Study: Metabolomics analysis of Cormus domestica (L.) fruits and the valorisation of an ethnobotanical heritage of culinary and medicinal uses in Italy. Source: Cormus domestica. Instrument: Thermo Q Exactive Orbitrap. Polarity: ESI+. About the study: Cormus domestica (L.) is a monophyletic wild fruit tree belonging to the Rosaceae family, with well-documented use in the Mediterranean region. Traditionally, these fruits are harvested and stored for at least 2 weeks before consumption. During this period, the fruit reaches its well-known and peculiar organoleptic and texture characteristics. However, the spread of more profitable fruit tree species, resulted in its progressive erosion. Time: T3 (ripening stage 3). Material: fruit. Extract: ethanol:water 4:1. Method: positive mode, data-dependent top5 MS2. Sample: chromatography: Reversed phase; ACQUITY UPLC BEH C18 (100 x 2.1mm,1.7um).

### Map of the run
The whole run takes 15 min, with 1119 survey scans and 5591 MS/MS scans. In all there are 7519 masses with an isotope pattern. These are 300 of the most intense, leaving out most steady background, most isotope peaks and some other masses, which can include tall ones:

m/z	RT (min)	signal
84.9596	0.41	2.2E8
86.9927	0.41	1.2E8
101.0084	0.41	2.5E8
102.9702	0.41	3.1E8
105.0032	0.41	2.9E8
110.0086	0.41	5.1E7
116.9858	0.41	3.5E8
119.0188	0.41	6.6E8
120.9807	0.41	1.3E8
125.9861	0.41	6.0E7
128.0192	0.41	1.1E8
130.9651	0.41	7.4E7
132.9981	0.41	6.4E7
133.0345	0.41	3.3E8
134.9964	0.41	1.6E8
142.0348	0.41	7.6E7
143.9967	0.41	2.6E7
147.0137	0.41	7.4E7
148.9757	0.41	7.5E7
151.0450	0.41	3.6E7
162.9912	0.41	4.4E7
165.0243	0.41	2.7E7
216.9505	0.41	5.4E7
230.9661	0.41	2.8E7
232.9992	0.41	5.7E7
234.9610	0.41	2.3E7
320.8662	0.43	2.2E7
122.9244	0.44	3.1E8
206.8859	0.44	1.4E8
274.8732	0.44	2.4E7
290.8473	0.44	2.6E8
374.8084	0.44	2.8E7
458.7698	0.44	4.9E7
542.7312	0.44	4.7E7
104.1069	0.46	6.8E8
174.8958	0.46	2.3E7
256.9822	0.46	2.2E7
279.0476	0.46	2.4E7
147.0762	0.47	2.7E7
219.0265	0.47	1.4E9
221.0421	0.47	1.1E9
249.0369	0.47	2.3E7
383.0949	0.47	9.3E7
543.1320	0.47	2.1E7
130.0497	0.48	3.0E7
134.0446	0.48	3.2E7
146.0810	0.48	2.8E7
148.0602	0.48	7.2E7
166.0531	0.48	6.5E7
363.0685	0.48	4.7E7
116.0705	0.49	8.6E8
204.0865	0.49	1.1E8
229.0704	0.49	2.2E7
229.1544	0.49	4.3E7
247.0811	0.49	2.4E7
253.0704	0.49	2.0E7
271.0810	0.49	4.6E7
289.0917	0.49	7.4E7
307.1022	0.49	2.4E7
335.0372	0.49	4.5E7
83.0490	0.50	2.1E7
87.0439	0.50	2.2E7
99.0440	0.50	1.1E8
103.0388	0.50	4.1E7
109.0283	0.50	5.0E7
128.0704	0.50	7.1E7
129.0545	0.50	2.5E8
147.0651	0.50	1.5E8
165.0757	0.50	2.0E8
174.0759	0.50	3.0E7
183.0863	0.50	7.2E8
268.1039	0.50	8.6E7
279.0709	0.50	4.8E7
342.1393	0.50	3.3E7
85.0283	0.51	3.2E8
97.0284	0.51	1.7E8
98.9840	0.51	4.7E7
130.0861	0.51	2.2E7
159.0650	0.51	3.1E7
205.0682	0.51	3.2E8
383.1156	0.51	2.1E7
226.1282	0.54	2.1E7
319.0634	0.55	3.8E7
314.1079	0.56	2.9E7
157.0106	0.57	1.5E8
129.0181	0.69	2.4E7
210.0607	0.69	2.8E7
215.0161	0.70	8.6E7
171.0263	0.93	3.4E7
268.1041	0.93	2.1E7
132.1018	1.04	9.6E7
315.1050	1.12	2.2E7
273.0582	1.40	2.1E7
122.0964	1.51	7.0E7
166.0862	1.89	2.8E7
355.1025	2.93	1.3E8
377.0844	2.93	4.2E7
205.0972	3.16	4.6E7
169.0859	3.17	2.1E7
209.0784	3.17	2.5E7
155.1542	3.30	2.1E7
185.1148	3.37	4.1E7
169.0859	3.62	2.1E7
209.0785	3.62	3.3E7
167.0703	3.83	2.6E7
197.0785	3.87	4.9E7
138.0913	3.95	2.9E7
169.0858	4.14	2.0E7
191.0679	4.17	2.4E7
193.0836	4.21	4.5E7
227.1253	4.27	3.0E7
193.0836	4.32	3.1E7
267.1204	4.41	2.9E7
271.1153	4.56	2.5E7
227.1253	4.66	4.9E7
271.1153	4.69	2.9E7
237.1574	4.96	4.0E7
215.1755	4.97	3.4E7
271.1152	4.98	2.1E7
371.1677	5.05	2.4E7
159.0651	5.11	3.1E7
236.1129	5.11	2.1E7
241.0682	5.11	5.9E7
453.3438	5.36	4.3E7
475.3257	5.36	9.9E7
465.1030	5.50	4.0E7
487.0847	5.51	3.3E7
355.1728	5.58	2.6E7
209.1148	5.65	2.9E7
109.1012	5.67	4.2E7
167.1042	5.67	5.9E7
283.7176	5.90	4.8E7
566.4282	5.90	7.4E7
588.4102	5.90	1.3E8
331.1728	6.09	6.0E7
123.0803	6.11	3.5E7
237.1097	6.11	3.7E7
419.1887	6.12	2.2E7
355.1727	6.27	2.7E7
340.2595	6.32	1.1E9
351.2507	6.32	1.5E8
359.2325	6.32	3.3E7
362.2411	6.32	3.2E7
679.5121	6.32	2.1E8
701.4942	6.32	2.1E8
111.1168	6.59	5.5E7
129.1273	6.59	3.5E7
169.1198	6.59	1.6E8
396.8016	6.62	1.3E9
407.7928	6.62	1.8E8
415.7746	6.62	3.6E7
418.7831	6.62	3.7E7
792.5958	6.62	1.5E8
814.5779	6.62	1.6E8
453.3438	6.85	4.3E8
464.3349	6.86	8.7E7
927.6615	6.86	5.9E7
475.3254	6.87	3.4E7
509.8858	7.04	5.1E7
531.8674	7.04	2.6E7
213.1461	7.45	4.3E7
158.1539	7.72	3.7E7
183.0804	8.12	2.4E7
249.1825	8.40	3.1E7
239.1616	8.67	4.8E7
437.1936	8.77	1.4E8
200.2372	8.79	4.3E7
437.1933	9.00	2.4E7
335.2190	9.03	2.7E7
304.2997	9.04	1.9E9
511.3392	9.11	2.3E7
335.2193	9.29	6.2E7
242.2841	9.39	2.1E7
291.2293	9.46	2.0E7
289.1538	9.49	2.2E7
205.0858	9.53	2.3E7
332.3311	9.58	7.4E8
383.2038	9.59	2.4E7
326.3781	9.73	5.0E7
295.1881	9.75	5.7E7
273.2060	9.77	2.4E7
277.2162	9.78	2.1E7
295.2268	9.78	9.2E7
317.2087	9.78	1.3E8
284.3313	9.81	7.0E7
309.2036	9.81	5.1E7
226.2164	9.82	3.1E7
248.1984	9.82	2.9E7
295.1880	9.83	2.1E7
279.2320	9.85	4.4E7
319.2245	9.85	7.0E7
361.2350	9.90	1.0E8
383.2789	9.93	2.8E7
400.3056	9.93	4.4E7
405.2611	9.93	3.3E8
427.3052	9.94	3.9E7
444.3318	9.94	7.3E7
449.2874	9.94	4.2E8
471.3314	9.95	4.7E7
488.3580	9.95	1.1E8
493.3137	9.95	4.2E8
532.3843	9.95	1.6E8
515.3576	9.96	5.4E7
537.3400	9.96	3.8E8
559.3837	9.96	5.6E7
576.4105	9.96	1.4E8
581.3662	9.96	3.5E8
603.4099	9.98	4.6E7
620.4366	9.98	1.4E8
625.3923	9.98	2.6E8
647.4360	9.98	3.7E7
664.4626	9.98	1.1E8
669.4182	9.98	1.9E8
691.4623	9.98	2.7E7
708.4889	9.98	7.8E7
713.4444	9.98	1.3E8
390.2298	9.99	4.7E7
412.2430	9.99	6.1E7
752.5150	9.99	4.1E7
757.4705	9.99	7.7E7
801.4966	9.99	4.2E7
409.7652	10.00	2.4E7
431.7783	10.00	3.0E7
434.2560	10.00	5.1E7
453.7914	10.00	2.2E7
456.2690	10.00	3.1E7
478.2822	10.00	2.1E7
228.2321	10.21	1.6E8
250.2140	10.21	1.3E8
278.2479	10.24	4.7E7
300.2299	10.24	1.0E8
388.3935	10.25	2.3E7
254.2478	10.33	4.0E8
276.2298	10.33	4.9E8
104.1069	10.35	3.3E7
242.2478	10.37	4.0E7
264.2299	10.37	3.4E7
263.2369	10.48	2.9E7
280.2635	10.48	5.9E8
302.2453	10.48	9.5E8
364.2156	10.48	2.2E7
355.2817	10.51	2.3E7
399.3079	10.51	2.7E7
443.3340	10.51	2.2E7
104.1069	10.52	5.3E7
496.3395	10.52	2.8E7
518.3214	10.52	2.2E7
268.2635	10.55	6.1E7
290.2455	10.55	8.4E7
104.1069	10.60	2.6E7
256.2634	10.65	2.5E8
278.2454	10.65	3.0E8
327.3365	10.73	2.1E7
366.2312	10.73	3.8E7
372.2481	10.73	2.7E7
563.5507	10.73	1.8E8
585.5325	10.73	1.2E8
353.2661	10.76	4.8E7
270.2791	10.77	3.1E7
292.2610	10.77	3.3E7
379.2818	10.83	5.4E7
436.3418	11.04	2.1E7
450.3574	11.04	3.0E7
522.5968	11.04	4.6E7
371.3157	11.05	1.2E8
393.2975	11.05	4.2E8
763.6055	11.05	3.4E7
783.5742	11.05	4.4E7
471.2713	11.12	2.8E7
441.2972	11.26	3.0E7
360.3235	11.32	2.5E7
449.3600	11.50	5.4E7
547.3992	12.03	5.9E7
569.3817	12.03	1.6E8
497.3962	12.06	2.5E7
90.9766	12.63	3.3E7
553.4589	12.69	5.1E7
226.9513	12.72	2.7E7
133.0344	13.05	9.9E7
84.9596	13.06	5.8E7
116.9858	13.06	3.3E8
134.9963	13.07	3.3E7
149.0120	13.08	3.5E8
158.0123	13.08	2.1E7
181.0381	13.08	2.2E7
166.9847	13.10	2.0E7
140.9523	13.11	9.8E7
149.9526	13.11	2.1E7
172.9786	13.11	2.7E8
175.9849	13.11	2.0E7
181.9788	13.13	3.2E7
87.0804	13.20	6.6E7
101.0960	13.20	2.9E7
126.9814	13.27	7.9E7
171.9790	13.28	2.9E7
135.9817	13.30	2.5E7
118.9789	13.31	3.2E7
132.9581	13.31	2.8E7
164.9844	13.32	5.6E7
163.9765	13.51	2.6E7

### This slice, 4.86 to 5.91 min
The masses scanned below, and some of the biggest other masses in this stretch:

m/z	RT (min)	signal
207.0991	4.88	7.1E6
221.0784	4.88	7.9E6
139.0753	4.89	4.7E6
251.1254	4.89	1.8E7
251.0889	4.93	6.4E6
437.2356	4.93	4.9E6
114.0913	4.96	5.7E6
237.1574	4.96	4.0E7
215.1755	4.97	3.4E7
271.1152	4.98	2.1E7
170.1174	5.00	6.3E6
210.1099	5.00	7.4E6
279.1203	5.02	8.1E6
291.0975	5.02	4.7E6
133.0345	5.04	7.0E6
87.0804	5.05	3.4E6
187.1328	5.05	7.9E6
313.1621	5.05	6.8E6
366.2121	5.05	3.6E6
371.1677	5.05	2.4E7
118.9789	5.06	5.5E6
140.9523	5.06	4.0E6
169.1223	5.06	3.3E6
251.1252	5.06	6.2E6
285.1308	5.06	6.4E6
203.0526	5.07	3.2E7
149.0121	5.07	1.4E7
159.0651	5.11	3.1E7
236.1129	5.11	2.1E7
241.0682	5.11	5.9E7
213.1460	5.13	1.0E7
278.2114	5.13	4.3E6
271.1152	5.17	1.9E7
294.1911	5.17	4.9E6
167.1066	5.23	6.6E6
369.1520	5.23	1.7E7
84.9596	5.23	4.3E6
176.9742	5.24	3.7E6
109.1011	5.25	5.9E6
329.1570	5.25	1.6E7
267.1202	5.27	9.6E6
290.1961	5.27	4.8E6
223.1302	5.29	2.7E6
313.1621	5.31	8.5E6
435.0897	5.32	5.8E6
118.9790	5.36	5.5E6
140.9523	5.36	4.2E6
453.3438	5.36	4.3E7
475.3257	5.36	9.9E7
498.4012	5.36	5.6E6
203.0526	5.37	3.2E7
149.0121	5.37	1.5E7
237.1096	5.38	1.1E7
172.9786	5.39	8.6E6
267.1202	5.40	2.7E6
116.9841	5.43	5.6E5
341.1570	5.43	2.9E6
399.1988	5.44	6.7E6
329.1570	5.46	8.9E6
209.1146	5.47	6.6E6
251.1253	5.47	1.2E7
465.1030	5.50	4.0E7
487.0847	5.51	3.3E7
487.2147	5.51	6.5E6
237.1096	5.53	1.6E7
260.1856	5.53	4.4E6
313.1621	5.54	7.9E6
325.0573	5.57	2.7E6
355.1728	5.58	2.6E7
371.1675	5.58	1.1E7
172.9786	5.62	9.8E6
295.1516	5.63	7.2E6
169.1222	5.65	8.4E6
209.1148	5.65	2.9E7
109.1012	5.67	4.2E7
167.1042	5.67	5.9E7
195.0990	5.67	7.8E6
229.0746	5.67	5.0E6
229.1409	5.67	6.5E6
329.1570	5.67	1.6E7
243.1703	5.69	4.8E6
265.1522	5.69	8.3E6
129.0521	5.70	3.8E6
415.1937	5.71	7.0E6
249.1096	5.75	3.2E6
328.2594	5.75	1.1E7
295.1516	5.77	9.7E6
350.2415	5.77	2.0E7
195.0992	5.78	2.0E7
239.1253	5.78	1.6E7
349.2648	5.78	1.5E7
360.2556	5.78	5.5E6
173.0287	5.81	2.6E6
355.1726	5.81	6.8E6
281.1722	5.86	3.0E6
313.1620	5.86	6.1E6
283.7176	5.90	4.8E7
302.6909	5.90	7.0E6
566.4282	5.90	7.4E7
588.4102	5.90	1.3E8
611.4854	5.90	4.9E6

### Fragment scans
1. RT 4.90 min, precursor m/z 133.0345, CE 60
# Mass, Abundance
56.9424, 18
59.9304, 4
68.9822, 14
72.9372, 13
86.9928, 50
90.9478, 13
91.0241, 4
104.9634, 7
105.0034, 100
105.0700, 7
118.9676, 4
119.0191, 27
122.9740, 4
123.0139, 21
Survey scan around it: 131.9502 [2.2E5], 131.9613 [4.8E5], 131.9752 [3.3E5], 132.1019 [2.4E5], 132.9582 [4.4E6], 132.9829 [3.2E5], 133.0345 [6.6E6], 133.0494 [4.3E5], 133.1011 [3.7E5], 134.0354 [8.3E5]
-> Likely magnesium adduct ion: MgC3H9O4+.

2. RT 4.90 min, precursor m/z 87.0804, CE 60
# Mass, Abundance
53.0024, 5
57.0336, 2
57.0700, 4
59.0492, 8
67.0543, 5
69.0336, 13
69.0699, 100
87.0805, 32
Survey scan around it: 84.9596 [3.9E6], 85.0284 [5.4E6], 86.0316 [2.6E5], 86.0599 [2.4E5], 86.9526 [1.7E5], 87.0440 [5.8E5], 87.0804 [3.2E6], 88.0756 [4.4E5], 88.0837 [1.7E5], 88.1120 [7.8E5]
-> Ion C5H11O+, likely [M+H]+ of C5H10O; structure open. A better scan would help confirm this.
Assigned peaks:
- 59.0492: C3H7O+ loss of C2H4
- 69.0699: C5H9+ loss of H2O
- 87.0805: C5H11O+ (precursor)
Chance of each structure for C5H10O [M+H]+:
- Cyclopentanol, OC1CCCC1 0.23
- 2-Methyltetrahydrofuran, CC1CCCO1 0.05
- Isoprenol, C=C(C)CCO 0.04
- Tetrahydropyran, C1CCOCC1 0.03
- none of these 0.65

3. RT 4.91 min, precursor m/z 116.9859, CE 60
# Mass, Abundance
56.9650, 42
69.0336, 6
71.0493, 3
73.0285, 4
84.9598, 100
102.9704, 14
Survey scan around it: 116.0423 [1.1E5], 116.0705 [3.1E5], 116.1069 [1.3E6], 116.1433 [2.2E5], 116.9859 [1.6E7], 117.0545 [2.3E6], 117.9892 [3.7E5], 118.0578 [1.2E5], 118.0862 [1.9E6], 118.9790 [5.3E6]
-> Likely inorganic or metal-containing ion.

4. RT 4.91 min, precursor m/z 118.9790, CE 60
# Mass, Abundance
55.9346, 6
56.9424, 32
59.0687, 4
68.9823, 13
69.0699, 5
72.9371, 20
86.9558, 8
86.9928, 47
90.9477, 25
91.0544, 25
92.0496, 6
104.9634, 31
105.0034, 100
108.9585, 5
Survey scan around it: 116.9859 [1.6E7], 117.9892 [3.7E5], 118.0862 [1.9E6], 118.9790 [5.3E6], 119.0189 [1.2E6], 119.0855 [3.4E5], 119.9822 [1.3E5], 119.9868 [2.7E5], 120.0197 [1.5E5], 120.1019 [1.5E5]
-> Neutral losses: C2H4 to 90.9477, C2H6O to 72.9371.

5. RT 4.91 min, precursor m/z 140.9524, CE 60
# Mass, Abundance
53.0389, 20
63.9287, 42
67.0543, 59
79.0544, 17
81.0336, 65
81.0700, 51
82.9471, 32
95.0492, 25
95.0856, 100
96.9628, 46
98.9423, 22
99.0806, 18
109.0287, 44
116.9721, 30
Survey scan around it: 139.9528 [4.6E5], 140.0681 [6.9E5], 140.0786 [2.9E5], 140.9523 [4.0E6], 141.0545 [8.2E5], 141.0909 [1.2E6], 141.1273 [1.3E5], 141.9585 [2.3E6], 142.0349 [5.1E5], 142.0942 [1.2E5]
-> Neutral losses: C2H2O to 98.9423, CO2 to 96.9628.

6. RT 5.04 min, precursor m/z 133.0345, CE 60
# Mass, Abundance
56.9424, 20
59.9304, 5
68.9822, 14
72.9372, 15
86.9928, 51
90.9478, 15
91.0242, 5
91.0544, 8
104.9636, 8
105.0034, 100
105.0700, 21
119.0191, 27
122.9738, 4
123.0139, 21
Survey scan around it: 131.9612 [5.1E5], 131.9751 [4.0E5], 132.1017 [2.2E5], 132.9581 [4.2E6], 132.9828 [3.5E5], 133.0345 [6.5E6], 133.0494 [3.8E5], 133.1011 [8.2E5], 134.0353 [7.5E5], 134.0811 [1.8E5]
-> Likely magnesium adduct ion: MgC3H9O4+.

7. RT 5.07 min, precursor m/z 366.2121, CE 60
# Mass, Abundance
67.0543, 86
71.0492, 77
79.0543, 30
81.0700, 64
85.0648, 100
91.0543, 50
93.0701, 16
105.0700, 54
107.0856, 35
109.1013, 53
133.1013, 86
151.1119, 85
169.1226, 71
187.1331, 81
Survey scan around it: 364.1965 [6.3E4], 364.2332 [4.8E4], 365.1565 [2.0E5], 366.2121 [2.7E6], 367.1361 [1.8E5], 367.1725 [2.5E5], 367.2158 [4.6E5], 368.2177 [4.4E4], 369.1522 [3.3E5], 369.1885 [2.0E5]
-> Ion C16H32NO8+, likely [M+NH4]+ of C16H28O8; structure open.
Assigned peaks:
- 67.0543: C5H7+
- 71.0492: C4H7O+
- 79.0543: C6H7+
- 81.0700: C6H9+
- 85.0648: C5H9O+
- 91.0543: C7H7+
- 93.0701: C7H9+
- 105.0700: C8H9+
- 107.0856: C8H11+
- 109.1013: C8H13+
- 133.1013: C10H13+
- 151.1119: C10H15O+
- 169.1226: C10H17O2+ loss of C6H15NO6
- 187.1331: C10H19O3+ loss of C6H13NO5

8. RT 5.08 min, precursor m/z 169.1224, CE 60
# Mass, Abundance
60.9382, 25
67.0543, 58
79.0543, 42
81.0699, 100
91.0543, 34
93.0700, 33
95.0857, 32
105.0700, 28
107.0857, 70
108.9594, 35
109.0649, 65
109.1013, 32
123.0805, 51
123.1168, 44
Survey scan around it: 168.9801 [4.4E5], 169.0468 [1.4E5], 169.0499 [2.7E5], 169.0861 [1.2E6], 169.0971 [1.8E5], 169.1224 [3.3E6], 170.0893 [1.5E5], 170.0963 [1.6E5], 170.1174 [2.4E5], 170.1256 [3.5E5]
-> Formula only (level 4): ion C10H17O2+; adduct uncertain.
Assigned peaks:
- 67.0543: C5H7+ loss of C5H10O2
- 79.0543: C6H7+ loss of C4H10O2
- 81.0699: C6H9+ loss of C4H8O2
- 91.0543: C7H7+
- 93.0700: C7H9+ loss of C3H8O2
- 95.0857: C7H11+ loss of C3H6O2
- 105.0700: C8H9+
- 107.0857: C8H11+ loss of C2H6O2
- 109.0649: C7H9O+ loss of C3H8O
- 109.1013: C8H13+ loss of C2H4O2
- 123.0805: C8H11O+ loss of C2H6O
- 123.1168: C9H15+ loss of CH2O2

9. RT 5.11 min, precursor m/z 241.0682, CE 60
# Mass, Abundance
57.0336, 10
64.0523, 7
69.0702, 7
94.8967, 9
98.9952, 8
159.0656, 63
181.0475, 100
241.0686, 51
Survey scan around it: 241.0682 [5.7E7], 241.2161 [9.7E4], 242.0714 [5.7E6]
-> C9H14O6, seen as [M+Na]+; assigned to triacetin, CC(=O)OCC(COC(C)=O)OC(C)=O. Class: Glycerolipids.
Assigned peaks:
- 57.0336: C3H5O+ loss of C6H9NaO5
- 69.0702: C5H9+ loss of C4H5NaO6
- 159.0656: C7H11O4+ loss of C2H3NaO2
- 181.0475: C7H10NaO4+ loss of C2H4O2
- 241.0686: C9H14NaO6+ (precursor)
Chance of each structure for C9H14O6 [M+Na]+:
- triacetin, CC(=O)OCC(COC(C)=O)OC(C)=O 0.92
- none of these 0.08

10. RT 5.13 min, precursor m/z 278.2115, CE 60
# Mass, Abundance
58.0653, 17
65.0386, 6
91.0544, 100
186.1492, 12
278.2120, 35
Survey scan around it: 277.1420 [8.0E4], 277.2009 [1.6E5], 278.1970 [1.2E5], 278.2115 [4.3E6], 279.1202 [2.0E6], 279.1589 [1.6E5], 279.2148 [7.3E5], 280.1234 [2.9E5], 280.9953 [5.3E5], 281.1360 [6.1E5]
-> Ion C17H28NO2+, likely [M]+ of C17H28NO2; structure open. Class: Benzene and substituted derivatives.
Assigned peaks:
- 58.0653: C3H8N+
- 65.0386: C5H5+
- 91.0544: C7H7+ loss of C10H21NO2
- 186.1492: C10H20NO2+ loss of C7H8
- 278.2120: C17H28NO2+ (precursor)
Chance of each structure for C17H28NO2 [M]+:
- C[N+](C)(CCCCCCCC(=O)O)Cc1ccccc1 (in silico) 0.24
- none of these 0.76

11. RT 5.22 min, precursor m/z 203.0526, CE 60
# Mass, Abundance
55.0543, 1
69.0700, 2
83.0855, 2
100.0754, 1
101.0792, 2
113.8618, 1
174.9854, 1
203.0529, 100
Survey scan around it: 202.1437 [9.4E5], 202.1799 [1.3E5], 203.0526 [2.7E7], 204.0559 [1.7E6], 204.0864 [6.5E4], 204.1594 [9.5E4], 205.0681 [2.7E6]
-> Composition C6H12NaO6+; not identified further. A better scan would help confirm this.

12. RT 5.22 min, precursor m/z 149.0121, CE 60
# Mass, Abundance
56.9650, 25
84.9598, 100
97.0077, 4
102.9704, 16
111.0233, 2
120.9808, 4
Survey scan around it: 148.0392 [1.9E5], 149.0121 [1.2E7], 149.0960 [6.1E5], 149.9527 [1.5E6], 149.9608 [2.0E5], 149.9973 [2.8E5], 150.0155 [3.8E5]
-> Likely calcium adduct ion: CaC3H9O4+.

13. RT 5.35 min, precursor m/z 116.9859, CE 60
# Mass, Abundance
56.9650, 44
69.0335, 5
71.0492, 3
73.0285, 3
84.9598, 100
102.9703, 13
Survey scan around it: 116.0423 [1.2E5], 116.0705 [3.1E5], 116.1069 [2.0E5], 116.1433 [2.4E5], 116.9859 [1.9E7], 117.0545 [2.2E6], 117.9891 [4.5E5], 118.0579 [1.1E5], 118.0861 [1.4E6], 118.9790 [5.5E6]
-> Likely inorganic or metal-containing ion.

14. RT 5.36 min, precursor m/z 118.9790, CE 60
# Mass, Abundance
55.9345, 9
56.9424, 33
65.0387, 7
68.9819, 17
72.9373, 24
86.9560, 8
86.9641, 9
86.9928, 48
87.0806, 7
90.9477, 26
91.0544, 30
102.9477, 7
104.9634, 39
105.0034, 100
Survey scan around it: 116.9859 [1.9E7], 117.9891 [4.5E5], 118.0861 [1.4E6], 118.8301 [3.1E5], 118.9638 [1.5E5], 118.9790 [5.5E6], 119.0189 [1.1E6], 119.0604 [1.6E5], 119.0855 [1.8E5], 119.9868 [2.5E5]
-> Neutral losses: C2H4 to 90.9477, C2H6O to 72.9373.

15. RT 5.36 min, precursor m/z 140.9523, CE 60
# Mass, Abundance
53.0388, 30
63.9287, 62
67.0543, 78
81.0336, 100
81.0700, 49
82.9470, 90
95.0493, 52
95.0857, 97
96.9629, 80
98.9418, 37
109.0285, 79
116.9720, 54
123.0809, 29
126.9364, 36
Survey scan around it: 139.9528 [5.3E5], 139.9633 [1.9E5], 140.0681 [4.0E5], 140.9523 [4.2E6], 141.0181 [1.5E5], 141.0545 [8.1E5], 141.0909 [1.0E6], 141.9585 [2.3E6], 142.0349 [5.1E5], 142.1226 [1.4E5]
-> Neutral losses: C2H2O to 98.9418, CO2 to 96.9629.

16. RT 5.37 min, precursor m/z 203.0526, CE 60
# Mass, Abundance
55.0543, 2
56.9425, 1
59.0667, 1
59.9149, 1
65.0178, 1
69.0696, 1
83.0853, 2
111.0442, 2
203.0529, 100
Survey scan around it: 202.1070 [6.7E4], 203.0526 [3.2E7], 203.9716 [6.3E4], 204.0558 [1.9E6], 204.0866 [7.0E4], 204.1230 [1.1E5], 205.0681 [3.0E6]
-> Ion C6H12NaO6+, likely [M+Na]+ of C6H12O6; structure open. A better scan would help confirm this.
Assigned peaks:
- 55.0543: C4H7+ loss of C2H5NaO6
- 111.0442: C6H7O2+
- 203.0529: C6H12NaO6+ (precursor)

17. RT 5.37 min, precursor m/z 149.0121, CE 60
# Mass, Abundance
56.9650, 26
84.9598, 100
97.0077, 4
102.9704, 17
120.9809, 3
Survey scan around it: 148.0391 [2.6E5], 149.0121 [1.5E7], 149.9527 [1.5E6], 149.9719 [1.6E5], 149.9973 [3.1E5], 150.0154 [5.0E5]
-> Likely calcium adduct ion: CaC3H9O4+.

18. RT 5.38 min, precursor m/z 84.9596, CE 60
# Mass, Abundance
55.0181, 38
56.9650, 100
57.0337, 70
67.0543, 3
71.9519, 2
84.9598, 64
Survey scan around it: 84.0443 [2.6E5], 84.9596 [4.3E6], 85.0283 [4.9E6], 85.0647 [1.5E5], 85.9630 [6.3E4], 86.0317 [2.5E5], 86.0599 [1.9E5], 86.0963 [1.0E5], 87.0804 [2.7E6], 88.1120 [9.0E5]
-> Neutral losses: CO to 56.9650. The spectrum may be mixed.

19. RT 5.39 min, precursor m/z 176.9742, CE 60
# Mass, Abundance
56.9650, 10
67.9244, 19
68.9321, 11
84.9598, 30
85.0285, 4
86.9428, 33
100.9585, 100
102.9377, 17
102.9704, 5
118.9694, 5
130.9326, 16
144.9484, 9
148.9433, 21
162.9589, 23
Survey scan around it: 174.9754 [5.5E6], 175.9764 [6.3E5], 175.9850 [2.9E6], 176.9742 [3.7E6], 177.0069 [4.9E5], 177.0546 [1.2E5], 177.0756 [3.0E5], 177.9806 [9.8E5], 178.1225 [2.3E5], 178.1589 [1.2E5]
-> Likely inorganic or metal-containing ion.

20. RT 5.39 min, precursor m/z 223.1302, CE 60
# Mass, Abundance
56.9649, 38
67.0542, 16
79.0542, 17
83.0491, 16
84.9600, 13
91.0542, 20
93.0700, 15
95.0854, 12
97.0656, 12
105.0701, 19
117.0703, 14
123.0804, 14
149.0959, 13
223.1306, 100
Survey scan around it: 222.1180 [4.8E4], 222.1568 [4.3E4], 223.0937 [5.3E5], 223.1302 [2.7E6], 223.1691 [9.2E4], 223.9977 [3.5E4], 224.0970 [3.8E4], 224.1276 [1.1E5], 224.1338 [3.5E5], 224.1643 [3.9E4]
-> Best ion formula, uncertain: C11H20NaO3+.
Assigned peaks:
- 67.0542: C5H7+ loss of C6H13NaO3
- 79.0542: C6H7+
- 83.0491: C5H7O+ loss of C6H13NaO2
- 91.0542: C7H7+
- 93.0700: C7H9+
- 95.0854: C7H11+ loss of C4H9NaO3
- 97.0656: C6H9O+ loss of C5H11NaO2
- 105.0701: C8H9+
- 117.0703: C9H9+
- 123.0804: C8H11O+
- 149.0959: C10H13O+
- 223.1306: C11H20NaO3+ (precursor)

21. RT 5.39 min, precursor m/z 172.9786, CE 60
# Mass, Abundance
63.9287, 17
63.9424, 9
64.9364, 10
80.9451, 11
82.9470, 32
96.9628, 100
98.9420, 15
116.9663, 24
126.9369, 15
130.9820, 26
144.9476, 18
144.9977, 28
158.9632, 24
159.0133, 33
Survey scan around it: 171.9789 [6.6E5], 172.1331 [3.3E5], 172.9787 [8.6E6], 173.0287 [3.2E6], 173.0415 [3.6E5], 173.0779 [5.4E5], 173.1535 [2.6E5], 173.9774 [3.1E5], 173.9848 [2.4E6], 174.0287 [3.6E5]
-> Likely inorganic or metal-containing ion.

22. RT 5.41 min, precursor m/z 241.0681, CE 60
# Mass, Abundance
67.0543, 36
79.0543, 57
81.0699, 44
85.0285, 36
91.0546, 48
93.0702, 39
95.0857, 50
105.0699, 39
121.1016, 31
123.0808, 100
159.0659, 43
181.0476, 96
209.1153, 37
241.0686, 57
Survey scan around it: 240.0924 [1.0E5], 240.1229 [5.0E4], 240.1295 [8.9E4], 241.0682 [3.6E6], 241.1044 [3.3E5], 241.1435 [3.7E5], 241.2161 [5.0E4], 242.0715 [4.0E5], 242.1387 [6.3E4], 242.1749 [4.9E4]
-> Tentatively triacetin, CC(=O)OCC(COC(C)=O)OC(C)=O or a related isomer (C9H14O6, [M+Na]+).
Assigned peaks:
- 67.0543: C5H7+ loss of C4H7NaO6
- 79.0543: C6H7+ loss of C3H7NaO6
- 81.0699: C6H9+ loss of C3H5NaO6
- 85.0285: C4H5O2+ loss of C5H9NaO4
- 91.0546: C7H7+
- 93.0702: C7H9+ loss of C2H5NaO6
- 95.0857: C7H11+ loss of C2H3NaO6
- 105.0699: C8H9+
- 123.0808: C8H11O+ loss of CH3NaO5
- 159.0659: C7H11O4+ loss of C2H3NaO2
- 181.0476: C7H10NaO4+ loss of C2H4O2
- 241.0686: C9H14NaO6+ (precursor)
Chance of each structure for C9H14O6 [M+Na]+:
- triacetin, CC(=O)OCC(COC(C)=O)OC(C)=O 0.18
- none of these 0.82

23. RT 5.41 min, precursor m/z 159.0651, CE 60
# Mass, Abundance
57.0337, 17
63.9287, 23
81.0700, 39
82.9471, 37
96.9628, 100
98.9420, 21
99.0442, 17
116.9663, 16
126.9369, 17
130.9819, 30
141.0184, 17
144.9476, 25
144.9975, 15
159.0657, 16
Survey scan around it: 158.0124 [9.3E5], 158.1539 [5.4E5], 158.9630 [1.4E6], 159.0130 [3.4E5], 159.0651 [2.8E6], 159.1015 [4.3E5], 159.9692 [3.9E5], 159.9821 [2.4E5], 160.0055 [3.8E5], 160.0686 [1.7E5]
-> This mass peaks at the same time as that of scan 9, which has this ion among its fragments, so it may be a piece broken off in the ion source. Going by this scan only: Ion C7H11O4+, likely [M+H]+ of C7H10O4; structure open. Much of the strong signal is not assigned to this ion.

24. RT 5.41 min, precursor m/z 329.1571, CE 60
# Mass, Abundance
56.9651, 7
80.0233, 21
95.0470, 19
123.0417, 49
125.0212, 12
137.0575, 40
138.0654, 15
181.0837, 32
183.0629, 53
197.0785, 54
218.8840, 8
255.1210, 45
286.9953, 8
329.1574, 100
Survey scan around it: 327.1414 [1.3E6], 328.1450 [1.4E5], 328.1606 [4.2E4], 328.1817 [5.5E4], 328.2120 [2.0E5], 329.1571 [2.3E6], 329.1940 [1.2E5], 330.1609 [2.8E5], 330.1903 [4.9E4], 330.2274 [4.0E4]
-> Ion C14H26NaO7+, likely [M+Na]+ of C14H26O7; structure open.
Assigned peaks:
- 95.0470: C4H8NaO+
- 123.0417: C5H8NaO2+
- 125.0212: C4H6NaO3+
- 137.0575: C6H10NaO2+ loss of C8H16O5
- 181.0837: C8H14NaO3+ loss of C6H12O4
- 183.0629: C7H12NaO4+ loss of C7H14O3
- 197.0785: C8H14NaO4+ loss of C6H12O3
- 255.1210: C11H20NaO5+ loss of C3H6O2
- 329.1574: C14H26NaO7+ (precursor)

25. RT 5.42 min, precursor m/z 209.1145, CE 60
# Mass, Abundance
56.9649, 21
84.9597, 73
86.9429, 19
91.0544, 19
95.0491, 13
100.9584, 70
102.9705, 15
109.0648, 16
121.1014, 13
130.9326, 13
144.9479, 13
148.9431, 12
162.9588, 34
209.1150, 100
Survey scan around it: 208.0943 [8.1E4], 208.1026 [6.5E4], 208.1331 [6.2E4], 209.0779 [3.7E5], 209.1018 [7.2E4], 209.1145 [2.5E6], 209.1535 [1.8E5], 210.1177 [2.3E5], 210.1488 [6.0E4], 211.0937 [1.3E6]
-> Best ion formula, uncertain: C10H18NaO3+. Much of the strong signal is not assigned to this ion.

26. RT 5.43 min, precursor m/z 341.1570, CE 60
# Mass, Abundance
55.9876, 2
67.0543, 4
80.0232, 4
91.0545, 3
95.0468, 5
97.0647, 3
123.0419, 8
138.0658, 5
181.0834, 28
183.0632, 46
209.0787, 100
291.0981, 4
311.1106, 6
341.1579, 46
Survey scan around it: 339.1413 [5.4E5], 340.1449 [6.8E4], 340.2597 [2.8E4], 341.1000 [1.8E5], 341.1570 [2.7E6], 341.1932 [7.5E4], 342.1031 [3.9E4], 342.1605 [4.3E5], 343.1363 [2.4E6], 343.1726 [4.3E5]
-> Ion C15H26NaO7+, likely [M+Na]+ of C15H26O7; structure open.
Assigned peaks:
- 95.0468: C4H8NaO+
- 123.0419: C5H8NaO2+
- 181.0834: C8H14NaO3+ loss of C7H12O4
- 183.0632: C7H12NaO4+ loss of C8H14O3
- 209.0787: C9H14NaO4+ loss of C6H12O3
- 311.1106: C13H20NaO7+ loss of C2H6
- 341.1579: C15H26NaO7+ (precursor)

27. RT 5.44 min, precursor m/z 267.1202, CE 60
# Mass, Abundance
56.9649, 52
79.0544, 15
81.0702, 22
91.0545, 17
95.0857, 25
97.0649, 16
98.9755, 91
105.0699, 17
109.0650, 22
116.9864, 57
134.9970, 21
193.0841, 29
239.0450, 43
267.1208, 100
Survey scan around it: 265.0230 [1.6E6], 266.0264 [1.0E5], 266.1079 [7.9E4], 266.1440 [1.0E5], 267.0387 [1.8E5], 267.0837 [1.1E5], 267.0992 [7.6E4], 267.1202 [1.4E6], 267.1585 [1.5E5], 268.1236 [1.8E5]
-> Best ion formula, uncertain: C12H20NaO5+. A better scan would help confirm this.

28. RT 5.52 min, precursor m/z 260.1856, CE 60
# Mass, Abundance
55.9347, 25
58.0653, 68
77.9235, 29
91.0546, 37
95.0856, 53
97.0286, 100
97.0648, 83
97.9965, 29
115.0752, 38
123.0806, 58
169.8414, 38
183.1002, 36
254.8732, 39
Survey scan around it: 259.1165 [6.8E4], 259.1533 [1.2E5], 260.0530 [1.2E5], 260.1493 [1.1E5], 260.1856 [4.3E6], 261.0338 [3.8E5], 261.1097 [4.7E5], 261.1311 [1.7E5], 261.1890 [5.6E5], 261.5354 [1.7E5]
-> Best ion formula, uncertain: C13H26NO4+.
Assigned peaks:
- 58.0653: C3H8N+
- 91.0546: C7H7+
- 95.0856: C7H11+ loss of C6H15NO4
- 97.0286: C5H5O2+
- 97.0648: C6H9O+ loss of C7H17NO3
- 115.0752: C6H11O2+ loss of C7H15NO2
- 123.0806: C8H11O+

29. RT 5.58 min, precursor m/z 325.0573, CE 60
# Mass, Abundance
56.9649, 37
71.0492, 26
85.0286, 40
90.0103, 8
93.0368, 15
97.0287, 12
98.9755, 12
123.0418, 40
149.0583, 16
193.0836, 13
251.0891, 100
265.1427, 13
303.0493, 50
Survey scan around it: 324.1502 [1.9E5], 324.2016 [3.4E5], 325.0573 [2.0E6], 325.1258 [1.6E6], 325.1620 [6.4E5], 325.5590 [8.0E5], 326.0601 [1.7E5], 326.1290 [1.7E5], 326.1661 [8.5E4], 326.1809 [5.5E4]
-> By mass alone: 97.0287 C5H5O2+, 85.0286 C4H5O2+, 71.0492 C4H7O+. The spectrum may be mixed.

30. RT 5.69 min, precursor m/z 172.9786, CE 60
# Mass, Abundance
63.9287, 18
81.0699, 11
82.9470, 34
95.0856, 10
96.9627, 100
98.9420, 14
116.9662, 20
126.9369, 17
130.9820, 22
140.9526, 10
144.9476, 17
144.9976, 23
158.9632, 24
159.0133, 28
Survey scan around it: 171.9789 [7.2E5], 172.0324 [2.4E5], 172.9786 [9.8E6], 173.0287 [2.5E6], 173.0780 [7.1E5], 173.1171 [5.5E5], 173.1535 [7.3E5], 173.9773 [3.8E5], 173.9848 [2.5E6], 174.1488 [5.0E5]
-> Likely inorganic or metal-containing ion.

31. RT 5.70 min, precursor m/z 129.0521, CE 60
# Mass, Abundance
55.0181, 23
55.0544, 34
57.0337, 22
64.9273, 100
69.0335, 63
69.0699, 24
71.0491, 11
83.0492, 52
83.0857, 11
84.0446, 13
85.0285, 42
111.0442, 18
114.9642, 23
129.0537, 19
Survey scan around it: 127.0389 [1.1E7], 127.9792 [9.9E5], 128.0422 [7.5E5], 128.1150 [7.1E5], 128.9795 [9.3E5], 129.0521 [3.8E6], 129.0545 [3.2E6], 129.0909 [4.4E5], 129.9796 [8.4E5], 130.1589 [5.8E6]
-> Composition C4H10NaO3+; not identified further. A better scan would help confirm this. The spectrum may be mixed.

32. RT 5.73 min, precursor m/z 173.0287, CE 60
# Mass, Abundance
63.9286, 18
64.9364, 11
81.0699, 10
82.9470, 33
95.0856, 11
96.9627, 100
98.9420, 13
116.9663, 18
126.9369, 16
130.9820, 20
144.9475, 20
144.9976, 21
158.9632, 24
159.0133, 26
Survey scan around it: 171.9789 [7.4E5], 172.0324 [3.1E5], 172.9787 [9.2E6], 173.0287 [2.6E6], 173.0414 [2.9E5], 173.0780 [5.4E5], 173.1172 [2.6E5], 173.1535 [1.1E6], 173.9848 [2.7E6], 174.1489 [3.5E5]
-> Likely inorganic or metal-containing ion. The spectrum may be mixed.

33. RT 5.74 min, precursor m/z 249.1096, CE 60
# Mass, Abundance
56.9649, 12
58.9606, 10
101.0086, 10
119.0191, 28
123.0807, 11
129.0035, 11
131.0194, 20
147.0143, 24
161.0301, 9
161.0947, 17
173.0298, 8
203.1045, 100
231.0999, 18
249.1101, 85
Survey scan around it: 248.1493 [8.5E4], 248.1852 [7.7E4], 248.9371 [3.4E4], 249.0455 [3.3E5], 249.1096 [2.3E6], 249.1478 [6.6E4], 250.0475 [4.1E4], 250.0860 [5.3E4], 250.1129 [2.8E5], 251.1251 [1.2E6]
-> Ion C12H18NaO4+, likely [M+Na]+ of C12H18O4; structure open.
Assigned peaks:
- 123.0807: C8H11O+ loss of C4H7NaO3
- 161.0947: C9H14NaO+ loss of C3H4O3
- 203.1045: C11H16NaO2+ loss of CH2O2
- 231.0999: C12H16NaO3+ loss of H2O
- 249.1101: C12H18NaO4+ (precursor)

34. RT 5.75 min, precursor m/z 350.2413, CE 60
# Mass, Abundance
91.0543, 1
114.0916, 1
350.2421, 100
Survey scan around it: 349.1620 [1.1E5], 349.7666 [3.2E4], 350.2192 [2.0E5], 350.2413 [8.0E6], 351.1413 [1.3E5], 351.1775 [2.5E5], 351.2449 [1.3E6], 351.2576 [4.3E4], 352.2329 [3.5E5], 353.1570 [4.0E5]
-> Ion C17H33N3NaO3+, likely [M+Na]+ of C17H33N3O3; structure open. This ion alone may not settle the call.
Assigned peaks:
- 91.0543: C7H7+
- 114.0916: C6H12NO+
- 350.2421: C17H33N3NaO3+ (precursor)

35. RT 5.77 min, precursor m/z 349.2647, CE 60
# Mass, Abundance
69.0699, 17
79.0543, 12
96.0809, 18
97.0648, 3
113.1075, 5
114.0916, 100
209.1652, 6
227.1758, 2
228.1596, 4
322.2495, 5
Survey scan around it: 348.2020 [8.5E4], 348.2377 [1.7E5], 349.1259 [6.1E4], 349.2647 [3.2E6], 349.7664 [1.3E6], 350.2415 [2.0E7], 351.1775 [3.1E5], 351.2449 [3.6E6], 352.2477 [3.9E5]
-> Likely multiply charged ion. This ion alone may not settle the call.

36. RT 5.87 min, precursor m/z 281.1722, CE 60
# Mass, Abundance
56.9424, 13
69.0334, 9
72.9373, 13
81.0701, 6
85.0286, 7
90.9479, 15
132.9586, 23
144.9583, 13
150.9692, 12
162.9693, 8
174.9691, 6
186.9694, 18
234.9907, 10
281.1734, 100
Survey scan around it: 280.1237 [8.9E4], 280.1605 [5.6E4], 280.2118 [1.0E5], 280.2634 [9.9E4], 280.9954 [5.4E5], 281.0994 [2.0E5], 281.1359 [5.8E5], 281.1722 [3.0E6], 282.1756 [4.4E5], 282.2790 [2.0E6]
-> Ion C14H26NaO4+, likely [M+Na]+ of C14H26O4; structure open.

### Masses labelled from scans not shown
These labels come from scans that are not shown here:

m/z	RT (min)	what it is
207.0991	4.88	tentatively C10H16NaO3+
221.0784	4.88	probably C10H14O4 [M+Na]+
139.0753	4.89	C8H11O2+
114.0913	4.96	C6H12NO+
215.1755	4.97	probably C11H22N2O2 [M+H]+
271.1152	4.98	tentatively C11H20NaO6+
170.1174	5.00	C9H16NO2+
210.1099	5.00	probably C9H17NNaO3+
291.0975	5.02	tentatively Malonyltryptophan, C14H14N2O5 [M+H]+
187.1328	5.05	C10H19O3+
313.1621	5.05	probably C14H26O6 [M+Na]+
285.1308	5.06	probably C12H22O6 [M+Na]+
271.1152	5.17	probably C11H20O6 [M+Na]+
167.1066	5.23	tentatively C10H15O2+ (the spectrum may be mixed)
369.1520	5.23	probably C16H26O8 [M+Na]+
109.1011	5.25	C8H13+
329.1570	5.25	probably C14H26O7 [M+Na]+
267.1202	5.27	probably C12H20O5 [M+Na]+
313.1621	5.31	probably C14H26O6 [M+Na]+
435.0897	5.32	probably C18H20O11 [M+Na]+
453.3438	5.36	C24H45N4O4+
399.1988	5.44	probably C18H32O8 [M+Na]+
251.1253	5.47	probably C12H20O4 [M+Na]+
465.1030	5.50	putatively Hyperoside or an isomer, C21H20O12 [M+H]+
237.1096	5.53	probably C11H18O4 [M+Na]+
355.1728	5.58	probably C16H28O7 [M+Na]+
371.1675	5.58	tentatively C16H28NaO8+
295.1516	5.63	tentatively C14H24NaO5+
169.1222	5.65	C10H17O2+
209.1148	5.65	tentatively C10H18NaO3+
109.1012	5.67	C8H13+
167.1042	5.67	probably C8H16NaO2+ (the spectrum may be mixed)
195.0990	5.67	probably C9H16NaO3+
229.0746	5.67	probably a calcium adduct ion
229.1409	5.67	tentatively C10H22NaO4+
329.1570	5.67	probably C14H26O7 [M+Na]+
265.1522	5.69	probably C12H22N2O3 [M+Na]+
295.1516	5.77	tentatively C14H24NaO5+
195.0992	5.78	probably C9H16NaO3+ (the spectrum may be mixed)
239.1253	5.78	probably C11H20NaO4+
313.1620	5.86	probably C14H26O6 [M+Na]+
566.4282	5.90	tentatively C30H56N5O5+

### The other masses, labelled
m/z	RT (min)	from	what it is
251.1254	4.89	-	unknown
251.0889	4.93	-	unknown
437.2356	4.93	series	probably a PEG-type polymer or detergent, in a series 44.026 Da apart in neutral mass
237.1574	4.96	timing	probably [M+Na]+ of the molecule that gives 215.1755 (C11H22N2O2)
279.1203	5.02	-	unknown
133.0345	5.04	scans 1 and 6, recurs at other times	probably a magnesium adduct ion (perhaps background, or a peak's tail)
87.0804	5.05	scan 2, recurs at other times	probably C5H10O [M+H]+ (perhaps background, or a peak's tail)
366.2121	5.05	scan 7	probably C16H28O8 [M+NH4]+
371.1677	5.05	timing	probably [M+Na]+ of the molecule that gives 366.2121 (C16H28O8)
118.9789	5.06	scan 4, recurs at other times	unknown (perhaps background, or a peak's tail)
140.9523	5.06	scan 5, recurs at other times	unknown (perhaps background, or a peak's tail)
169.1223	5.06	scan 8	C10H17O2+
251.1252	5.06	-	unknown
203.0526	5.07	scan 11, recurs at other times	probably C6H12NaO6+ (perhaps background, or a peak's tail)
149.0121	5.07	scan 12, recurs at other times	probably a calcium adduct ion (perhaps background, or a peak's tail)
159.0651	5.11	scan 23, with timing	C7H11O4+, probably an in-source fragment of the molecule that gives 241.0682 (triacetin)
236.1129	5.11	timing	probably [M+NH4]+ of the molecule that gives 241.0682 (triacetin)
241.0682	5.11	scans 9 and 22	triacetin, C9H14O6 [M+Na]+
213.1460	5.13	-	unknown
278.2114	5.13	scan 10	probably C17H28NO2 [M]+
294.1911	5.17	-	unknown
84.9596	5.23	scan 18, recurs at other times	unknown (perhaps background, or a peak's tail)
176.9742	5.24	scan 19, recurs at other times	probably an inorganic or metal-containing ion (perhaps background, or a peak's tail)
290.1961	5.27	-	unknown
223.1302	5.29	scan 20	tentatively C11H20NaO3+
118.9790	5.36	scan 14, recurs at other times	unknown (perhaps background, or a peak's tail)
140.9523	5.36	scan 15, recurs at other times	unknown (perhaps background, or a peak's tail)
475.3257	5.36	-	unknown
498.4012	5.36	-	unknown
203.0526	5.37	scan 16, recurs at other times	probably C6H12O6 [M+Na]+ (perhaps background, or a peak's tail)
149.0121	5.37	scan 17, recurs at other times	probably a calcium adduct ion (perhaps background, or a peak's tail)
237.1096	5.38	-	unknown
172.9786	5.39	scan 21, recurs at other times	probably an inorganic or metal-containing ion (perhaps background, or a peak's tail)
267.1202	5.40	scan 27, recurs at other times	tentatively C12H20NaO5+ (perhaps background, or a peak's tail)
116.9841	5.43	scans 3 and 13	probably an inorganic or metal-containing ion
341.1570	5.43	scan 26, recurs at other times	probably C15H26O7 [M+Na]+ (perhaps background, or a peak's tail)
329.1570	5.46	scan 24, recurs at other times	probably C14H26O7 [M+Na]+ (perhaps background, or a peak's tail)
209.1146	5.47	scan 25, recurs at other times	tentatively C10H18NaO3+ (the spectrum may be mixed) (perhaps background, or a peak's tail)
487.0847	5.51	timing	probably [M+Na]+ of the molecule that gives 465.1030 (putatively Hyperoside or an isomer)
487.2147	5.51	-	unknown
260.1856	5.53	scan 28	tentatively C13H26NO4+
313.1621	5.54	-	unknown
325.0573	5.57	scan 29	unknown
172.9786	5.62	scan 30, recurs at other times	probably an inorganic or metal-containing ion (perhaps background, or a peak's tail)
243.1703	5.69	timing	probably [M+H]+ of the molecule that gives 265.1522 (C12H22N2O3)
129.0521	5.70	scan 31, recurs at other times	probably C4H10NaO3+ (the spectrum may be mixed) (perhaps background, or a peak's tail)
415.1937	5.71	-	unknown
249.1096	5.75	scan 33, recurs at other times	probably C12H18O4 [M+Na]+ (perhaps background, or a peak's tail)
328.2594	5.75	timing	probably [M+H]+ of the molecule that gives 350.2415 (C17H33N3O3)
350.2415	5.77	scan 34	probably C17H33N3O3 [M+Na]+
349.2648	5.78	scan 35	probably a multiply charged ion
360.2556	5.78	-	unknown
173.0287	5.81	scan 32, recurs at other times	probably an inorganic or metal-containing ion (perhaps background, or a peak's tail)
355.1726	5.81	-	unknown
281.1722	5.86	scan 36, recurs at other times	probably C14H26O4 [M+Na]+ (perhaps background, or a peak's tail)
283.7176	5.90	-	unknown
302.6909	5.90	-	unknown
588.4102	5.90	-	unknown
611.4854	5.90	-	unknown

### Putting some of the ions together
- At 4.97 min, 2 masses probably come from one molecule, C11H22N2O2: 215.1755 [M+H]+ and 237.1574 [M+Na]+.
- At 5.05 min, 2 masses probably come from one molecule, C16H28O8: 366.2121 [M+NH4]+ and 371.1677 [M+Na]+.
- At 5.11 min, 3 masses probably come from one molecule, triacetin (C9H14O6): 241.0682 [M+Na]+, 236.1129 [M+NH4]+ and 159.0651 fragment.
- At 5.50 min, 2 masses probably come from one molecule, putatively Hyperoside or an isomer (C21H20O12): 465.1030 [M+H]+ and 487.0847 [M+Na]+.
- At 5.69 min, 2 masses probably come from one molecule, C12H22N2O3: 265.1522 [M+Na]+ and 243.1703 [M+H]+.
- At 5.77 min, 2 masses probably come from one molecule, C17H33N3O3: 350.2415 [M+Na]+ and 328.2594 [M+H]+.